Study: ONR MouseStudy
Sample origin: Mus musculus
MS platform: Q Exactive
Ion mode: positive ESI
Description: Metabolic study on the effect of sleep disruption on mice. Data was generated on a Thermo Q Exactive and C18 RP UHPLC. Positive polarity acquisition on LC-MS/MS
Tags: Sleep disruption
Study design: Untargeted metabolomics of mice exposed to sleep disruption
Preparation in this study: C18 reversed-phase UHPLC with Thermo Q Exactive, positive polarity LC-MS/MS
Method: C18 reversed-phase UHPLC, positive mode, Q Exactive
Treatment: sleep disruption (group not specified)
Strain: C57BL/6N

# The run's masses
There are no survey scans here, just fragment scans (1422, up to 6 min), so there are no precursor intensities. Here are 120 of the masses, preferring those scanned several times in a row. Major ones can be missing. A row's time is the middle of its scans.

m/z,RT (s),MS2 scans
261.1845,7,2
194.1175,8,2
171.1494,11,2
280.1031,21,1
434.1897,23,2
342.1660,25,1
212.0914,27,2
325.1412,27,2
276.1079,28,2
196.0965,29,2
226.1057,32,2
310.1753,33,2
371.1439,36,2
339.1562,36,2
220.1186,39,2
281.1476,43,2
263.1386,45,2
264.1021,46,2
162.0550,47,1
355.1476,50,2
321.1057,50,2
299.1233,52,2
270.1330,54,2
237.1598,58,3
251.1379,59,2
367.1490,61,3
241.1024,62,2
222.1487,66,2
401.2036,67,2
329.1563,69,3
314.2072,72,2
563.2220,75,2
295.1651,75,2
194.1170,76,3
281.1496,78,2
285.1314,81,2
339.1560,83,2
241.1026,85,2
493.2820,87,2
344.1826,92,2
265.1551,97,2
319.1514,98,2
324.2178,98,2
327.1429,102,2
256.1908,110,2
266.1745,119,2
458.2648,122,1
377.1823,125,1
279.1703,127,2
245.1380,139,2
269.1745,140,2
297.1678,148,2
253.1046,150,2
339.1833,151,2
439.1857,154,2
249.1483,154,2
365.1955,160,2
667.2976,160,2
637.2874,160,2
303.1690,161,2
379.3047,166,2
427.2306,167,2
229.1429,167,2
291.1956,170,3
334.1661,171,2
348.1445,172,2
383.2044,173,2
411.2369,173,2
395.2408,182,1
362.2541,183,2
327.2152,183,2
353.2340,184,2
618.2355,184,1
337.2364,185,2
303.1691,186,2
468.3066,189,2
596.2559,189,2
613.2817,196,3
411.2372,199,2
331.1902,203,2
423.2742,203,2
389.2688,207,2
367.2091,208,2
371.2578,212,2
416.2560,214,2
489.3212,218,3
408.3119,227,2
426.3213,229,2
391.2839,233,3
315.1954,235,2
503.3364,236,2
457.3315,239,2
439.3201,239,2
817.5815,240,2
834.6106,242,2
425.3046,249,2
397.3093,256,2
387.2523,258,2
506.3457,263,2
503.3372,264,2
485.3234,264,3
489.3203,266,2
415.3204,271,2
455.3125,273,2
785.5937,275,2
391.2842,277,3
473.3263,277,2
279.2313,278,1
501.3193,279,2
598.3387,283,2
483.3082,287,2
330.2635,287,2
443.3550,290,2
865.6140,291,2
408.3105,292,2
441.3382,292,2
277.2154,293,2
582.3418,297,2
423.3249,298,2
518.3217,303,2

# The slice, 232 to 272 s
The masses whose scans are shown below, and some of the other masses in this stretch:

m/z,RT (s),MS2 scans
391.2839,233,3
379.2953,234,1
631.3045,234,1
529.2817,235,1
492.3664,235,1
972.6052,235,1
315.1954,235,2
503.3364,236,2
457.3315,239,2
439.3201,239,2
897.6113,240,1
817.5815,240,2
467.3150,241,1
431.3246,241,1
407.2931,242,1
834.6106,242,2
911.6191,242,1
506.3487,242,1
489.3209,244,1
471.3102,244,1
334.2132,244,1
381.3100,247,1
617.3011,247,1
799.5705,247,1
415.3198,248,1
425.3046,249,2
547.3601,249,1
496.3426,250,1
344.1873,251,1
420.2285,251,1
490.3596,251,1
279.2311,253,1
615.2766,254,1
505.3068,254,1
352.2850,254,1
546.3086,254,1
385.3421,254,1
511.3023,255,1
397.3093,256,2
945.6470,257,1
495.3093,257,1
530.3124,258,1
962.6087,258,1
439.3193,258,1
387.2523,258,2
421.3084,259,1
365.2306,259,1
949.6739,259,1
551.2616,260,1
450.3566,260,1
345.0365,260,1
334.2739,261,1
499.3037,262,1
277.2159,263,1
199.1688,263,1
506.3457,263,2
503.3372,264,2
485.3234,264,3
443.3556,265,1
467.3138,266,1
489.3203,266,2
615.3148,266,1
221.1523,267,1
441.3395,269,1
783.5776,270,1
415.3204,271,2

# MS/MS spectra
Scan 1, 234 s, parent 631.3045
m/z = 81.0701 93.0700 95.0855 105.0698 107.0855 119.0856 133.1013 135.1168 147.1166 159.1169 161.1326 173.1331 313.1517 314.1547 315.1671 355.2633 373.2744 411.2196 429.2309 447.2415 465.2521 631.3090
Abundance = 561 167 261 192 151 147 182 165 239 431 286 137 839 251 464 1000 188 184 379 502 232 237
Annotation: Small ions: 173.1331 C13H17+, 161.1326 C12H17+, 159.1169 C12H15+, 147.1166 C11H15+, 135.1168 C10H15+, 119.0856 C9H11+, 107.0855 C8H11+, 105.0698 C8H9+, 95.0855 C7H11+, 93.0700 C7H9+, 81.0701 C6H9+.

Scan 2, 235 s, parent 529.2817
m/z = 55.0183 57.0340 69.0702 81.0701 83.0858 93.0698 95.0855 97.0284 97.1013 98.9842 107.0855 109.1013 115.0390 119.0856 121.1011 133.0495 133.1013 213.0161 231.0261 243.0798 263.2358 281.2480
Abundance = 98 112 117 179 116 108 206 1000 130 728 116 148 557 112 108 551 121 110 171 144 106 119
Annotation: Small ions: 119.0856 C9H11+, 115.0390 C5H7O3+, 109.1013 C8H13+, 107.0855 C8H11+, 97.1013 C7H13+, 95.0855 C7H11+, 93.0698 C7H9+, 83.0858 C6H11+, 81.0701 C6H9+, 69.0702 C5H9+, 57.0340 C3H5O+, 55.0183 C3H3O+.

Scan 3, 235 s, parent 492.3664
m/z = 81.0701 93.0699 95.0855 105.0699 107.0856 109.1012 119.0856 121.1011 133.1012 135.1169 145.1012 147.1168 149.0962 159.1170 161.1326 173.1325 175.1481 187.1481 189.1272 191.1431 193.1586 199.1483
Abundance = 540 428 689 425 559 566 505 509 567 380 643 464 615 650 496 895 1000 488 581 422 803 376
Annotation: Best ion formula, uncertain: C29H50NO5+.
Annotated peaks:
- 81.0701 C6H9+
- 93.0699 C7H9+
- 95.0855 C7H11+
- 105.0699 C8H9+
- 107.0856 C8H11+
- 109.1012 C8H13+
- 119.0856 C9H11+
- 135.1169 C10H15+
- 145.1012 C11H13+
- 147.1168 C11H15+
- 149.0962 C10H13O+
- 159.1170 C12H15+
- 161.1326 C12H17+
- 173.1325 C13H17+
- 175.1481 C13H19+
- 187.1481 C14H19+
- 189.1272 C13H17O+
- 191.1431 C13H19O+
- 193.1586 C13H21O+
- 199.1483 C15H19+

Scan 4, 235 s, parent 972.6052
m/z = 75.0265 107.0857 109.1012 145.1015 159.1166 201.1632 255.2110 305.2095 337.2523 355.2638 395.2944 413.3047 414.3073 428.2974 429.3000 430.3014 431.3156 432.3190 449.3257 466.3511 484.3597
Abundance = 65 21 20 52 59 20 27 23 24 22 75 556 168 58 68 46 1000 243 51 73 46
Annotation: Small ions: 159.1166 C12H15+, 145.1015 C11H13+.

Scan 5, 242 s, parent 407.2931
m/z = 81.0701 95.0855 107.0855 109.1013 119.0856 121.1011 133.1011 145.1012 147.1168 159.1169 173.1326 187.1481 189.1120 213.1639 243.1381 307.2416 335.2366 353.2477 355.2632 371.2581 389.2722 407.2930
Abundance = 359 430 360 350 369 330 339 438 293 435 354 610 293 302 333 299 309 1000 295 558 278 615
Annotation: Best ion formula, uncertain: C28H39O2+. This ion alone may not settle the call.
Annotated peaks:
- 81.0701 C6H9+
- 95.0855 C7H11+
- 107.0855 C8H11+
- 109.1013 C8H13+
- 119.0856 C9H11+
- 145.1012 C11H13+
- 147.1168 C11H15+
- 159.1169 C12H15+
- 173.1326 C13H17+
- 187.1481 C14H19+
- 213.1639 C16H21+
- 243.1381 C16H19O2+
- 307.2416 C23H31+
- 335.2366 C24H31O+ (loss of C4H8O)
- 353.2477 C24H33O2+ (loss of C4H6)
- 355.2632 C24H35O2+ (loss of C4H4)
- 407.2930 precursor

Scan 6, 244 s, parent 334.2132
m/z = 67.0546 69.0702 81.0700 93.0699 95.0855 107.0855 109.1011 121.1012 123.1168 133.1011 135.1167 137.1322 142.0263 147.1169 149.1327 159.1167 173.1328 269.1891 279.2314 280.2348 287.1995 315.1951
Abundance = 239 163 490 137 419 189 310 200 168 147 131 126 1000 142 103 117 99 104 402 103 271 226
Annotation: Small ions: 173.1328 C13H17+, 159.1167 C12H15+, 149.1327 C11H17+, 147.1169 C11H15+, 137.1322 C10H17+, 135.1167 C10H15+, 123.1168 C9H15+, 109.1011 C8H13+, 107.0855 C8H11+, 95.0855 C7H11+, 93.0699 C7H9+, 81.0700 C6H9+, 69.0702 C5H9+, 67.0546 C5H7+.

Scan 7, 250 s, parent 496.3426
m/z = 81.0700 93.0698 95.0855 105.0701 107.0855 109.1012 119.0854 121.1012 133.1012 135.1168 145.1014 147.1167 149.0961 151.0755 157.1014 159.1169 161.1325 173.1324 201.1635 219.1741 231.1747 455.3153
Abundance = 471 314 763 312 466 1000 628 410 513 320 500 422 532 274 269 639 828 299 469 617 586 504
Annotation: Formula candidates: C31H46NO4+ 0.71. If right, neutral C31H45NO4, [M+H]+. Assuming C31H46NO4+: assigned product ions: 455.3153 C29H43O4+, 231.1747 C16H23O+, 219.1741 C15H23O+, 201.1635 C15H21+, 173.1324 C13H17+, 161.1325 C12H17+, 159.1169 C12H15+, 157.1014 C12H13+, 151.0755 C9H11O2+, 149.0961 C10H13O+, 147.1167 C11H15+, 145.1014 C11H13+, 135.1168 C10H15+, 119.0854 C9H11+, 109.1012 C8H13+, 107.0855 C8H11+, 105.0701 C8H9+, 95.0855 C7H11+, 93.0698 C7H9+, 81.0700 C6H9+.

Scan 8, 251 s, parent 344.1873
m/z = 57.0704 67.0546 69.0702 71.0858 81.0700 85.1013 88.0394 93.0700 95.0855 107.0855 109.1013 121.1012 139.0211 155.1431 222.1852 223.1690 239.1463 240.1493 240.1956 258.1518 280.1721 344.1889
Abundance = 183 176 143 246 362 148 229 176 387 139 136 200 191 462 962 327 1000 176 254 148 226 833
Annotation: C17H30NO4S+; most likely C17H29NO4S as [M+H]+. No structure assigned. Likely class: Carboxylic acids and derivatives.
Annotated peaks:
- 57.0704 C4H9+
- 67.0546 C5H7+
- 69.0702 C5H9+
- 71.0858 C5H11+
- 81.0700 C6H9+
- 85.1013 C6H13+
- 88.0394 C3H6NO2+
- 93.0700 C7H9+
- 95.0855 C7H11+
- 107.0855 C8H11+
- 109.1013 C8H13+
- 139.0211 C7H7OS+
- 155.1431 C10H19O+
- 222.1852 C14H24NO+
- 223.1690 C14H23O2+
- 239.1463 C14H23OS+
- 240.1956 C14H26NO2+
- 258.1518 C13H24NO2S+ (loss of C4H6O2)
- 280.1721 C16H26NOS+ (loss of CH2O2 + H2O)
- 344.1889 precursor

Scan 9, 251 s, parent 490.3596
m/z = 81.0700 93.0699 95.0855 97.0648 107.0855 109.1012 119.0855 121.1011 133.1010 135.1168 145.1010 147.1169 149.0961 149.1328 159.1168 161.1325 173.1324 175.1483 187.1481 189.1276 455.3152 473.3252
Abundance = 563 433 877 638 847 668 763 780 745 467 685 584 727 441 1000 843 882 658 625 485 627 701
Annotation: Small ions: 173.1324 C13H17+, 161.1325 C12H17+, 159.1168 C12H15+, 149.1328 C11H17+, 147.1169 C11H15+, 145.1010 C11H13+, 135.1168 C10H15+, 119.0855 C9H11+, 109.1012 C8H13+, 107.0855 C8H11+, 95.0855 C7H11+, 93.0699 C7H9+, 81.0700 C6H9+.

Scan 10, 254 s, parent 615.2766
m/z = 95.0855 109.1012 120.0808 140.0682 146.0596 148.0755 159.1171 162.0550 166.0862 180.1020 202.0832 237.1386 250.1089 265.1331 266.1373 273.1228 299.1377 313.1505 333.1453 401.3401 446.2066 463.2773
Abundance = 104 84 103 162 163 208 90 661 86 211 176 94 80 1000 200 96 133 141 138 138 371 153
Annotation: Small ions: 159.1171 C12H15+, 120.0808 C8H10N+, 109.1012 C8H13+, 95.0855 C7H11+. Formula candidates: C28H43N2O13+ 0.09.

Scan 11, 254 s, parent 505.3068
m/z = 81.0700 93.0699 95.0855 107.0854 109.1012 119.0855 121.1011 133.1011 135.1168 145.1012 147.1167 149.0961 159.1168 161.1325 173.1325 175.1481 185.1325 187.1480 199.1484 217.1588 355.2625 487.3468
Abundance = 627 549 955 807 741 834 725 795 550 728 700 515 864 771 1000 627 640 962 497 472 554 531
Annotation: Small ions: 173.1325 C13H17+, 161.1325 C12H17+, 159.1168 C12H15+, 147.1167 C11H15+, 145.1012 C11H13+, 135.1168 C10H15+, 119.0855 C9H11+, 109.1012 C8H13+, 107.0854 C8H11+, 95.0855 C7H11+, 93.0699 C7H9+, 81.0700 C6H9+.

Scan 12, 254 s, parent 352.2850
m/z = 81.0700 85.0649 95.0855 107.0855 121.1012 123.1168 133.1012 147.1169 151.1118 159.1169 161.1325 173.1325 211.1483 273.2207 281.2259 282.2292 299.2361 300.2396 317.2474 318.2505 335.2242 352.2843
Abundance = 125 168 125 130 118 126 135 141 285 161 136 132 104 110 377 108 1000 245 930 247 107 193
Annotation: C21H38NO3+; most likely C21H34O3 as [M+NH4]+. No structure assigned. Likely class: Steroids and steroid derivatives.
Annotated peaks:
- 81.0700 C6H9+
- 85.0649 C5H9O+
- 95.0855 C7H11+
- 107.0855 C8H11+
- 123.1168 C9H15+
- 147.1169 C11H15+
- 151.1118 C10H15O+
- 159.1169 C12H15+
- 161.1325 C12H17+
- 173.1325 C13H17+
- 273.2207 C19H29O+
- 281.2259 C21H29+
- 299.2361 C21H31O+ (loss of 2 H2O + NH3)
- 317.2474 C21H33O2+ (loss of H2O + NH3)
- 352.2843 precursor
Structure candidates for C21H34O3 [M+NH4]+, most likely first:
- 5alpha-pregnan-3alpha,11beta-diol-20-one, CC(=O)C1CCC2C3CCC4CC(O)CCC4(C)C3C(O)CC12C: 0.14
- CC(=O)C1CCC2C3CC(O)C4CC(O)CCC4(C)C3CCC12C: 0.10
- 3alpha,12alpha-Dihydroxy-5beta-pregnan-20-one, CC(=O)C1CCC2C3CCC4CC(O)CCC4(C)C3CC(O)C12C: 0.04
- CC(=O)C1(O)CCC2C3CCC4CC(O)CCC4(C)C3CCC21C: 0.04
- none of these: 0.68

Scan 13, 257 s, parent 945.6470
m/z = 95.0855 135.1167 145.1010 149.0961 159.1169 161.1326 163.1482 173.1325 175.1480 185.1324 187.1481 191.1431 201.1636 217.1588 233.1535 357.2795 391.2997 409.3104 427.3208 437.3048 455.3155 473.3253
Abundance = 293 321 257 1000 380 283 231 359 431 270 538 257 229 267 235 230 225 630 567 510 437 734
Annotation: Best ion formula, uncertain: C58H89O10+. This ion alone may not settle the call.
Annotated peaks:
- 95.0855 C7H11+
- 135.1167 C10H15+
- 145.1010 C11H13+
- 149.0961 C10H13O+
- 159.1169 C12H15+
- 161.1326 C12H17+
- 163.1482 C12H19+
- 173.1325 C13H17+
- 175.1480 C13H19+
- 185.1324 C14H17+
- 187.1481 C14H19+
- 191.1431 C13H19O+
- 201.1636 C15H21+
- 217.1588 C15H21O+
- 233.1535 C15H21O2+
- 357.2795 C24H37O2+
- 391.2997 C28H39O+
- 409.3104 C28H41O2+
- 427.3208 C28H43O3+
- 437.3048 C29H41O3+
- 455.3155 C29H43O4+
- 473.3253 C29H45O5+

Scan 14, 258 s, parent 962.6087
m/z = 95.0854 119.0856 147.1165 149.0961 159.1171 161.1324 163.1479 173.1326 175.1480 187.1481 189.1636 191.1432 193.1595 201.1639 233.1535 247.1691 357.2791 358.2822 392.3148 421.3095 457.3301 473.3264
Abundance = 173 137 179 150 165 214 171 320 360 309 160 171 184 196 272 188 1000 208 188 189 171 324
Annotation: Small ions: 173.1326 C13H17+, 163.1479 C12H19+, 161.1324 C12H17+, 159.1171 C12H15+, 147.1165 C11H15+, 119.0856 C9H11+, 95.0854 C7H11+.

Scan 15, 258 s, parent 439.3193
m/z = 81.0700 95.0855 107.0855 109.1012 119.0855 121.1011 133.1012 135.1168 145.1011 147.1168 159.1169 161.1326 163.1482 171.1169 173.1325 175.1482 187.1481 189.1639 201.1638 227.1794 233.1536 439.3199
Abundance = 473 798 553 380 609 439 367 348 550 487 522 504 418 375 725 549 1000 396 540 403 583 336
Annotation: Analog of 3-Hydroxy-11-ursen-28,13-olide (CC1CCC23CCC4(C)C5(C)CCC6C(C)(C)C(O)CCC6(C)C5C=CC4(OC2=O)C3C1C); mass difference -16.0313, -CH4. 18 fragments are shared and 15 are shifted. So [M+H]+ of C29H42O3. Treat the relationship as a lead only.
Annotated peaks:
- 81.0700 C6H9+
- 95.0855 C7H11+
- 107.0855 C8H11+
- 109.1012 C8H13+
- 119.0855 C9H11+
- 135.1168 C10H15+
- 145.1011 C11H13+
- 147.1168 C11H15+
- 159.1169 C12H15+
- 161.1326 C12H17+
- 163.1482 C12H19+
- 171.1169 C13H15+
- 173.1325 C13H17+
- 175.1482 C13H19+
- 187.1481 C14H19+
- 189.1639 C14H21+
- 201.1638 C15H21+
- 227.1794 C17H23+
- 439.3199 precursor

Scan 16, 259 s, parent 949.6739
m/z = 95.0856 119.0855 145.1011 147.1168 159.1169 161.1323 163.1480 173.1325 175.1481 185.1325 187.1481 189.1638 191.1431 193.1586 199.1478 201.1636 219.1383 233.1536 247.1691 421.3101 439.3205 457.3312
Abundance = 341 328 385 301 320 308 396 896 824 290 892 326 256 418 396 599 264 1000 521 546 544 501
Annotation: Composition C58H93O10+; not identified further.
Annotated peaks:
- 95.0856 C7H11+
- 119.0855 C9H11+
- 145.1011 C11H13+
- 147.1168 C11H15+
- 159.1169 C12H15+
- 161.1323 C12H17+
- 163.1480 C12H19+
- 173.1325 C13H17+
- 175.1481 C13H19+
- 185.1325 C14H17+
- 187.1481 C14H19+
- 189.1638 C14H21+
- 191.1431 C13H19O+
- 193.1586 C13H21O+
- 199.1478 C15H19+
- 201.1636 C15H21+
- 219.1383 C14H19O2+
- 233.1536 C15H21O2+
- 247.1691 C16H23O2+
- 421.3101 C29H41O2+
- 439.3205 C29H43O3+
- 457.3312 C29H45O4+

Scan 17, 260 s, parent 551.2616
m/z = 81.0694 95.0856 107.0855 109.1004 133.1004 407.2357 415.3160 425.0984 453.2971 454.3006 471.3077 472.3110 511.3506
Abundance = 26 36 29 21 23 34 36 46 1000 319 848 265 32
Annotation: C27H44NaO8S+; most likely C27H44O8S as [M+Na]+. No structure assigned. Likely class: Steroids and steroid derivatives.
Annotated peaks:
- 453.2971 C27H42NaO4+ (loss of H2O4S)
- 471.3077 C27H44NaO5+ (loss of SO3)

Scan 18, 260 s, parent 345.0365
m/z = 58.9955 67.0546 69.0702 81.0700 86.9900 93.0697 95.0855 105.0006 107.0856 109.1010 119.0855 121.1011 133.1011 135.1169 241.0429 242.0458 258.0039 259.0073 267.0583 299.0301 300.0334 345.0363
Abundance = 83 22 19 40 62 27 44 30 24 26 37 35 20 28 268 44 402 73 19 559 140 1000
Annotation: C16H13N2O3S2+; most likely C16H12N2O3S2 as [M+H]+. No structure assigned.
Annotated peaks:
- 58.9955 C2H3S+
- 86.9900 C3H3OS+
- 105.0006 C3H5O2S+
- 241.0429 C13H9N2OS+
- 258.0039 C13H8NOS2+ (loss of C3H5NO2)
- 299.0301 C15H11N2OS2+ (loss of CH2O2)
- 345.0363 precursor
Structure candidates for C16H12N2O3S2 [M+H]+, most likely first:
- O=C(O)C1CSC(C2=NC3=CC(C=c4cc(O)ccc4=C3)S2)=N1: 0.08
- COc1ccc2c(ccc3nc(C4=NC(C(=O)O)CS4)sc32)c1 (in silico): 0.05
- none of these: 0.87

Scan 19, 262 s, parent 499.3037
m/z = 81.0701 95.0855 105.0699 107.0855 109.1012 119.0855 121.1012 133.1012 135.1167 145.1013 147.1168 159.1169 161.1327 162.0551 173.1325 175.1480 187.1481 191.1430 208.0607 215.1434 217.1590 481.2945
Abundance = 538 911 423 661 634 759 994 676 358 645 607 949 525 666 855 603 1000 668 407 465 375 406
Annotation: Composition C30H43O6+; not identified further. Likely class: Prenol lipids.
Annotated peaks:
- 81.0701 C6H9+
- 95.0855 C7H11+
- 105.0699 C8H9+
- 107.0855 C8H11+
- 109.1012 C8H13+
- 119.0855 C9H11+
- 135.1167 C10H15+
- 145.1013 C11H13+
- 147.1168 C11H15+
- 159.1169 C12H15+
- 161.1327 C12H17+
- 173.1325 C13H17+
- 175.1480 C13H19+
- 187.1481 C14H19+
- 191.1430 C13H19O+
- 215.1434 C15H19O+
- 217.1590 C15H21O+
- 481.2945 C30H41O5+ (loss of H2O)

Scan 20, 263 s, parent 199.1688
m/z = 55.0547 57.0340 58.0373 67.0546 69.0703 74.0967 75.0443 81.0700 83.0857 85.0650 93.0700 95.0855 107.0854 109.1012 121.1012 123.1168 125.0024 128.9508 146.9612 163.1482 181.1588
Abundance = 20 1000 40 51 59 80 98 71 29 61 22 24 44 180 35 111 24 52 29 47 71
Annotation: Composition C12H23O2+; not identified further.
Annotated peaks:
- 57.0340 C3H5O+
- 67.0546 C5H7+
- 69.0703 C5H9+
- 75.0443 C3H7O2+
- 81.0700 C6H9+
- 85.0650 C5H9O+
- 107.0854 C8H11+
- 109.1012 C8H13+ (loss of C4H10O2)
- 123.1168 C9H15+ (loss of C3H8O2)
- 163.1482 C12H19+ (loss of 2 H2O)
- 181.1588 C12H21O+ (loss of H2O)

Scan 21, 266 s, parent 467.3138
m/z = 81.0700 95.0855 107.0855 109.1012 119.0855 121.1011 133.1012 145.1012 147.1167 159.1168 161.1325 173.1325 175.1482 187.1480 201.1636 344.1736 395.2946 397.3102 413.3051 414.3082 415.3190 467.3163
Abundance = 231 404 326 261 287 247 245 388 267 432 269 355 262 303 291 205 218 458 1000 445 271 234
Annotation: Composition C30H43O4+; not identified further.
Annotated peaks:
- 81.0700 C6H9+
- 95.0855 C7H11+
- 107.0855 C8H11+
- 109.1012 C8H13+
- 119.0855 C9H11+
- 145.1012 C11H13+
- 147.1167 C11H15+
- 159.1168 C12H15+
- 161.1325 C12H17+
- 173.1325 C13H17+
- 175.1482 C13H19+
- 187.1480 C14H19+
- 201.1636 C15H21+
- 395.2946 C27H39O2+ (loss of C3H4O2)
- 397.3102 C27H41O2+ (loss of C3H2O2)
- 413.3051 C27H41O3+ (loss of C3H2O)
- 467.3163 precursor

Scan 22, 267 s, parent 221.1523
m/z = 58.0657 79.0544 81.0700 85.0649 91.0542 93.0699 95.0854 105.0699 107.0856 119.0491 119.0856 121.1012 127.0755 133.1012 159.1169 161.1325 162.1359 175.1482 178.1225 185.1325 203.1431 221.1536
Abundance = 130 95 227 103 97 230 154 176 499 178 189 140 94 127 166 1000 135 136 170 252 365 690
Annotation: C14H21O2+; most likely C14H20O2 as [M+H]+. No structure assigned.
Annotated peaks:
- 79.0544 C6H7+
- 81.0700 C6H9+
- 85.0649 C5H9O+
- 91.0542 C7H7+
- 93.0699 C7H9+
- 95.0854 C7H11+
- 105.0699 C8H9+
- 107.0856 C8H11+
- 119.0491 C8H7O+
- 119.0856 C9H11+
- 127.0755 C7H11O2+ (loss of C7H10)
- 159.1169 C12H15+ (loss of C2H6O2)
- 161.1325 C12H17+ (loss of C2H4O2)
- 175.1482 C13H19+ (loss of CH2O2)
- 185.1325 C14H17+ (loss of 2 H2O)
- 203.1431 C14H19O+ (loss of H2O)
- 221.1536 precursor

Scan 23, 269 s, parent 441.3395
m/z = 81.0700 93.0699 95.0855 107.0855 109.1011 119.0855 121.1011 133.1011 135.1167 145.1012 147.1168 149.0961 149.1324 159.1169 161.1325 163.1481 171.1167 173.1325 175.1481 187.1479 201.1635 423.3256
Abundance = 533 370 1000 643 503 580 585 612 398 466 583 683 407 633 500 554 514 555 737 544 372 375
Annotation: Composition C29H45O3+; not identified further.
Annotated peaks:
- 81.0700 C6H9+
- 93.0699 C7H9+
- 95.0855 C7H11+
- 107.0855 C8H11+
- 109.1011 C8H13+
- 119.0855 C9H11+
- 135.1167 C10H15+
- 145.1012 C11H13+
- 147.1168 C11H15+
- 149.0961 C10H13O+
- 149.1324 C11H17+
- 159.1169 C12H15+
- 161.1325 C12H17+
- 163.1481 C12H19+
- 171.1167 C13H15+
- 173.1325 C13H17+
- 175.1481 C13H19+
- 187.1479 C14H19+
- 201.1635 C15H21+
- 423.3256 C29H43O2+ (loss of H2O)

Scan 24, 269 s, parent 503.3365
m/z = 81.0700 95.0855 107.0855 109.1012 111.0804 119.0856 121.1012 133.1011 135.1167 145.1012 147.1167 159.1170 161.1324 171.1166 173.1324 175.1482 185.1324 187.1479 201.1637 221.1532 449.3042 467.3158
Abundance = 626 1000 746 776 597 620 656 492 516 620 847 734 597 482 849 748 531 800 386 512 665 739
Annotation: C30H47O6+; most likely C30H46O6 as [M+H]+. No structure assigned.
Annotated peaks:
- 81.0700 C6H9+
- 95.0855 C7H11+
- 107.0855 C8H11+
- 109.1012 C8H13+
- 111.0804 C7H11O+
- 119.0856 C9H11+
- 135.1167 C10H15+
- 145.1012 C11H13+
- 147.1167 C11H15+
- 159.1170 C12H15+
- 161.1324 C12H17+
- 171.1166 C13H15+
- 173.1324 C13H17+
- 175.1482 C13H19+
- 185.1324 C14H17+
- 187.1479 C14H19+
- 201.1637 C15H21+
- 221.1532 C14H21O2+
- 449.3042 C30H41O3+ (loss of 3 H2O)
- 467.3158 C30H43O4+ (loss of 2 H2O)

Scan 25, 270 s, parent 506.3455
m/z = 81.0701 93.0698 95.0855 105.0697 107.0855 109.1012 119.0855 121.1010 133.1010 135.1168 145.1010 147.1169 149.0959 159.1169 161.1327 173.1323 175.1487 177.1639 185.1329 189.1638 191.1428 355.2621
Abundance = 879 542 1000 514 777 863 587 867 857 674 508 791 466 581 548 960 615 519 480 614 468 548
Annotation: The ion is best explained as C29H48NO6+.
Annotated peaks:
- 81.0701 C6H9+
- 93.0698 C7H9+
- 95.0855 C7H11+
- 105.0697 C8H9+
- 107.0855 C8H11+
- 109.1012 C8H13+
- 119.0855 C9H11+
- 135.1168 C10H15+
- 145.1010 C11H13+
- 147.1169 C11H15+
- 149.0959 C10H13O+
- 159.1169 C12H15+
- 161.1327 C12H17+
- 173.1323 C13H17+
- 175.1487 C13H19+
- 177.1639 C13H21+
- 185.1329 C14H17+
- 189.1638 C14H21+
- 191.1428 C13H19O+
- 355.2621 C24H35O2+

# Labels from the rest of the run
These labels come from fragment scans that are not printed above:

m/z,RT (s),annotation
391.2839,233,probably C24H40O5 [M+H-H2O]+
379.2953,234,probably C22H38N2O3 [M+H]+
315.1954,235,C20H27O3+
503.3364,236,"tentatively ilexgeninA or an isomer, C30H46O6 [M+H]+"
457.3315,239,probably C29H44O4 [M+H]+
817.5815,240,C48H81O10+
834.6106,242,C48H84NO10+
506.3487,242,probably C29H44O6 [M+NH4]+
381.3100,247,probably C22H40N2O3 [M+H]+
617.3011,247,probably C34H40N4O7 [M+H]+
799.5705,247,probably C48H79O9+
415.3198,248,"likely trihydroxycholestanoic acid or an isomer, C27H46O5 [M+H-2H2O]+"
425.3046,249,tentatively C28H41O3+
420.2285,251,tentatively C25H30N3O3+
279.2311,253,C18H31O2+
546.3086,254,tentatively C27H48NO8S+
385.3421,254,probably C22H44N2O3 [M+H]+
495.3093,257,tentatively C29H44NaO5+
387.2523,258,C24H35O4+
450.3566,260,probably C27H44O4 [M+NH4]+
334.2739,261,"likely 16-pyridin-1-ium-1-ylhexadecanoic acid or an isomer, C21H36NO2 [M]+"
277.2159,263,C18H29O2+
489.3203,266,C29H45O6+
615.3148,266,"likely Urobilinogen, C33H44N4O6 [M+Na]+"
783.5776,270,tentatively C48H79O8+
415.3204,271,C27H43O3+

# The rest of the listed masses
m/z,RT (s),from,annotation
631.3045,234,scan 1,no label
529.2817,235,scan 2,no label
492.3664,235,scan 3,tentatively C29H50NO5+
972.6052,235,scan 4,no label
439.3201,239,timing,probably [M+H-H2O]+ of the molecule that gives 457.3315 (C29H44O4)
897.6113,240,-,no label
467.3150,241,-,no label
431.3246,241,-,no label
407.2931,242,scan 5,tentatively C28H39O2+
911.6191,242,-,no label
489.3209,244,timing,probably [M+H]+ of the molecule that gives 506.3487 (C29H44O6)
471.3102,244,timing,probably [M+H-H2O]+ of the molecule that gives 506.3487 (C29H44O6)
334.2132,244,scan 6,no label
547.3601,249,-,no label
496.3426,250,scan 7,no label
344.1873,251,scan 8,probably C17H29NO4S [M+H]+
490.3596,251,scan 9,no label
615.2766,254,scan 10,no label
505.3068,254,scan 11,no label
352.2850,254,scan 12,probably C21H34O3 [M+NH4]+
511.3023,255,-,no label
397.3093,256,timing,probably [M+H-2H2O]+ of the molecule that gives 450.3566 (C27H44O4)
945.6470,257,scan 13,tentatively C58H89O10+
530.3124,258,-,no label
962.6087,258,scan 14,no label
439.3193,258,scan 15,probably C29H42O3 [M+H]+
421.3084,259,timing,probably [M+H-H2O]+ of the molecule that gives 439.3193 (C29H42O3)
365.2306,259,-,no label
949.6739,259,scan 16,C58H93O10+
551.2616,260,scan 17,probably C27H44O8S [M+Na]+
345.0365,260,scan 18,probably C16H12N2O3S2 [M+H]+
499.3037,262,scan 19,C30H43O6+
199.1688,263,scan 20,C12H23O2+
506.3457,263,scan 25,C29H48NO6+
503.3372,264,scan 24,probably C30H46O6 [M+H]+
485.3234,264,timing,probably [M+H-H2O]+ of the molecule that gives 503.3372 (C30H46O6)
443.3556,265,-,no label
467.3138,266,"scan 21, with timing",probably [M+H-2H2O]+ of the molecule that gives 503.3372 (C30H46O6)
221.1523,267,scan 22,probably C14H20O2 [M+H]+
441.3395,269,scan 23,C29H45O3+

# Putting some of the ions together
- At 239 s, 2 masses probably come from one molecule, C29H44O4: 457.3315 [M+H]+ and 439.3201 [M+H-H2O]+.
- At 242 s, 3 masses probably come from one molecule, C29H44O6: 506.3487 [M+NH4]+, 489.3209 [M+H]+ and 471.3102 [M+H-H2O]+.
- At 258 s, 2 masses probably come from one molecule, C29H42O3: 439.3193 [M+H]+ and 421.3084 [M+H-H2O]+.
- At 260 s, 2 masses probably come from one molecule, C27H44O4: 450.3566 [M+NH4]+ and 397.3093 [M+H-2H2O]+.
- At 264 s, 3 masses probably come from one molecule, C30H46O6: 503.3372 [M+H]+, 485.3234 [M+H-H2O]+ and 467.3138 [M+H-2H2O]+.